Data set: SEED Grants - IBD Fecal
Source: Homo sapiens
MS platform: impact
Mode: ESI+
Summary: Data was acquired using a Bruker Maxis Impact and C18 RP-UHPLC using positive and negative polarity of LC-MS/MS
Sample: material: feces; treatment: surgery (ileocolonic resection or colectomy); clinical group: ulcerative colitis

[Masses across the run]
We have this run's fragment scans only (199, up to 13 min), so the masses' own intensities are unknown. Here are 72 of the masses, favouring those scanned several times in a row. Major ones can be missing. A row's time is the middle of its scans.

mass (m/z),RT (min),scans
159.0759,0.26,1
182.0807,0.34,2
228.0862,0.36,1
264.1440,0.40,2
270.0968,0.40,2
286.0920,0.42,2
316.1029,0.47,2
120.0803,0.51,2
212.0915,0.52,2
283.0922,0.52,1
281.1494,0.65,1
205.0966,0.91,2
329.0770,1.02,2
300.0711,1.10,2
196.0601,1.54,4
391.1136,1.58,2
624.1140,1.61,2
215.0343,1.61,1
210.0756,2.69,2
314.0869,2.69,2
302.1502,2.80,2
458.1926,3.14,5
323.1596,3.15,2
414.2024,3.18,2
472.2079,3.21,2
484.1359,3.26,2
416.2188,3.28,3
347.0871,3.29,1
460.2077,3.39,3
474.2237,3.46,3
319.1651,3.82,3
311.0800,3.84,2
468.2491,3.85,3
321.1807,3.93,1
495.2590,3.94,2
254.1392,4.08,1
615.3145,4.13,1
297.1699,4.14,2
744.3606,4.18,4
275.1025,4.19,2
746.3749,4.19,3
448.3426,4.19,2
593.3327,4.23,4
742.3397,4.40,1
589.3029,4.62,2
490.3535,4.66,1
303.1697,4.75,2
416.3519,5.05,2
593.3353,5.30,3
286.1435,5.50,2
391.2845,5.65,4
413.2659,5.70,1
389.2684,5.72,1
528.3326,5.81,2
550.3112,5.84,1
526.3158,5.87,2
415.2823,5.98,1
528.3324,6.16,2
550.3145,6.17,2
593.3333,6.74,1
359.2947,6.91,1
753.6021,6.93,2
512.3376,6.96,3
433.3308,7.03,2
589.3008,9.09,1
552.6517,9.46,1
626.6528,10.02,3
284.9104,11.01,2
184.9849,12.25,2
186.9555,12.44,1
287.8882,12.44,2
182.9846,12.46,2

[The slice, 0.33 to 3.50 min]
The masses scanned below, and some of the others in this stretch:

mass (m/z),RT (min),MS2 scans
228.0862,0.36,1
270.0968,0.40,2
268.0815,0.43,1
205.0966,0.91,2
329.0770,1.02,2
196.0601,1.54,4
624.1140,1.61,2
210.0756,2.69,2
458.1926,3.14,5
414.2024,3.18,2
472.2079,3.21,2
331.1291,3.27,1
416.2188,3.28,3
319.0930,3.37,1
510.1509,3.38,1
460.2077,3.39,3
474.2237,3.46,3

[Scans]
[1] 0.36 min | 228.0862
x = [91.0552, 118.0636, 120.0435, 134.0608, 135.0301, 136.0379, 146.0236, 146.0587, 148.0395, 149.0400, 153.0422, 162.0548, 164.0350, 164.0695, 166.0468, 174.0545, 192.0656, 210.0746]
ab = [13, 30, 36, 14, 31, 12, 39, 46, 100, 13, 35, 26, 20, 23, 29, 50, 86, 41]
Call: C10H14NO5+; most likely C10H13NO5 as [M+H]+. No structure assigned. Likely class: Benzene and substituted derivatives.
Fragment ions:
- m/z 210.0746 C10H12NO4+ loss of H2O
- m/z 192.0656 C10H10NO3+ loss of 2 H2O
- m/z 174.0545 C10H8NO2+ loss of 3 H2O
- m/z 164.0695 C9H10NO2+ loss of CH2O2 + H2O
- m/z 162.0548 C9H8NO2+
- m/z 153.0422 C7H7NO3+•
- m/z 148.0395 C8H6NO2+
- m/z 146.0587 C9H8NO+
- m/z 136.0379 C7H6NO2+ loss of C3H8O3
- m/z 135.0301 C7H5NO2+•
- m/z 120.0435 C7H6NO+

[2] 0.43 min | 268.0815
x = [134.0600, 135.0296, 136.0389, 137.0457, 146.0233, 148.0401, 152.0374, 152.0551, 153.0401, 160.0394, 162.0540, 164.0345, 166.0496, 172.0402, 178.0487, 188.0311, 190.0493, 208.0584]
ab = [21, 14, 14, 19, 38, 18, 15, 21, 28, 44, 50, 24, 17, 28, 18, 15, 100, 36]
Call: C12H14NO6+; most likely C12H13NO6 as [M+H]+. No structure assigned.
Fragment ions:
- m/z 208.0584 C10H10NO4+ loss of C2H4O2
- m/z 190.0493 C10H8NO3+ loss of C2H6O3
- m/z 188.0311 C7H8O6+•
- m/z 178.0487 C9H8NO3+ loss of C3H6O3
- m/z 166.0496 C8H8NO3+
- m/z 164.0345 C8H6NO3+
- m/z 162.0540 C9H8NO2+
- m/z 160.0394 C9H6NO2+
- m/z 152.0551 C4H10NO5+
- m/z 137.0457 C7H7NO2+•
- m/z 136.0389 C7H6NO2+
- m/z 134.0600 C8H8NO+
Ranked candidates for C12H13NO6 [M+H]+:
- O=C(O)c1cccc2c1NC1OCC(O)CC1(O)O2 11%
- other 89%

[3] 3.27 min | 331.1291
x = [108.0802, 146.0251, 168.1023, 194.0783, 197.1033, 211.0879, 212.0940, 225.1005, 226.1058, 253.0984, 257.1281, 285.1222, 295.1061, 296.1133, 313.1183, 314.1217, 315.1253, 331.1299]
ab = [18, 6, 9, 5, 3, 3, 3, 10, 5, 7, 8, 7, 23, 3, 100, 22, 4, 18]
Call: C17H19N2O5+; most likely C17H18N2O5 as [M+H]+. No structure assigned.
Fragment ions:
- m/z 331.1299 C17H19N2O5+ precursor
- m/z 313.1183 C17H17N2O4+ loss of H2O
- m/z 295.1061 C17H15N2O3+ loss of 2 H2O
- m/z 285.1222 C16H17N2O3+ loss of CH2O2
- m/z 257.1281 C15H17N2O2+ loss of C2H2O3
- m/z 225.1005 C14H13N2O+
- m/z 168.1023 C9H14NO2+
- m/z 108.0802 C7H10N+

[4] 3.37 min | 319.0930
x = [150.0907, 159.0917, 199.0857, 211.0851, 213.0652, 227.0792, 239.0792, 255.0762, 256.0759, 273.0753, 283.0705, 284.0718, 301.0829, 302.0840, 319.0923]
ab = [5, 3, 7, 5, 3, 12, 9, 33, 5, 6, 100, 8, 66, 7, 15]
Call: C15H15N2O6+; most likely C15H14N2O6 as [M+H]+. No structure assigned.
Fragment ions:
- m/z 319.0923 C15H15N2O6+ precursor
- m/z 301.0829 C15H13N2O5+ loss of H2O
- m/z 283.0705 C15H11N2O4+ loss of 2 H2O
- m/z 255.0762 C14H11N2O3+ loss of CH2O2 + H2O
- m/z 239.0792 C14H11N2O2+ loss of CH4O4
- m/z 227.0792 C13H11N2O2+ loss of C2H4O4
- m/z 211.0851 C13H11N2O+
- m/z 199.0857 C12H11N2O+
- m/z 150.0907 C9H12NO+

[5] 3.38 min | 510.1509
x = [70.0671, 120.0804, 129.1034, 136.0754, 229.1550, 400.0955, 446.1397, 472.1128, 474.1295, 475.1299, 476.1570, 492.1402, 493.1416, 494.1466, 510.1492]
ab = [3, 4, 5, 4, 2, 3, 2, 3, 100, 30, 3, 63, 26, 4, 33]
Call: Formula only (level 4): ion C18H21FN9O8+; adduct uncertain.
Fragment ions:
- m/z 510.1492 C18H21FN9O8+ precursor
- m/z 492.1402 C18H19FN9O7+ loss of H2O
- m/z 474.1295 C18H17FN9O6+ loss of 2 H2O

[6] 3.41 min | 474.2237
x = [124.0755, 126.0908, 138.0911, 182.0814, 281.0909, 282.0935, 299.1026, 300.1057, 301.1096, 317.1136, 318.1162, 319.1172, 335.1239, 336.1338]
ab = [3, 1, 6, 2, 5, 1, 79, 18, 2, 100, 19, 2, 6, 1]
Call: Ion formula C24H32N3O7+; adduct and structure open.
Fragment ions:
- m/z 335.1239 C16H19N2O6+
- m/z 317.1136 C16H17N2O5+
- m/z 299.1026 C16H15N2O4+
- m/z 281.0909 C16H13N2O3+
- m/z 138.0911 C8H12NO+

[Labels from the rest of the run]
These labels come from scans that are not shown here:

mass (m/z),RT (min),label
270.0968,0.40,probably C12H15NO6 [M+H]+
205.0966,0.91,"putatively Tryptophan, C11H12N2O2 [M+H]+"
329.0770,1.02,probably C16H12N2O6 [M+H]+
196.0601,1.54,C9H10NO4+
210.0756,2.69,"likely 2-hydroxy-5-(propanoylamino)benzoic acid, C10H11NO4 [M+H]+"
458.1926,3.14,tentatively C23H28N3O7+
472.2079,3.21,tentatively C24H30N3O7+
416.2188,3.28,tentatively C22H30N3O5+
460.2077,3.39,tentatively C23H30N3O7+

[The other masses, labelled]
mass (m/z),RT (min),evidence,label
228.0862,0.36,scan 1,probably C10H13NO5 [M+H]+
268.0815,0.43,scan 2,probably C12H13NO6 [M+H]+
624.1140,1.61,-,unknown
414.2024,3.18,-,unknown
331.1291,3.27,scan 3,probably C17H18N2O5 [M+H]+
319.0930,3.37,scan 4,probably C15H14N2O6 [M+H]+
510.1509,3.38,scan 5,C18H21FN9O8+
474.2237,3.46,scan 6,C24H32N3O7+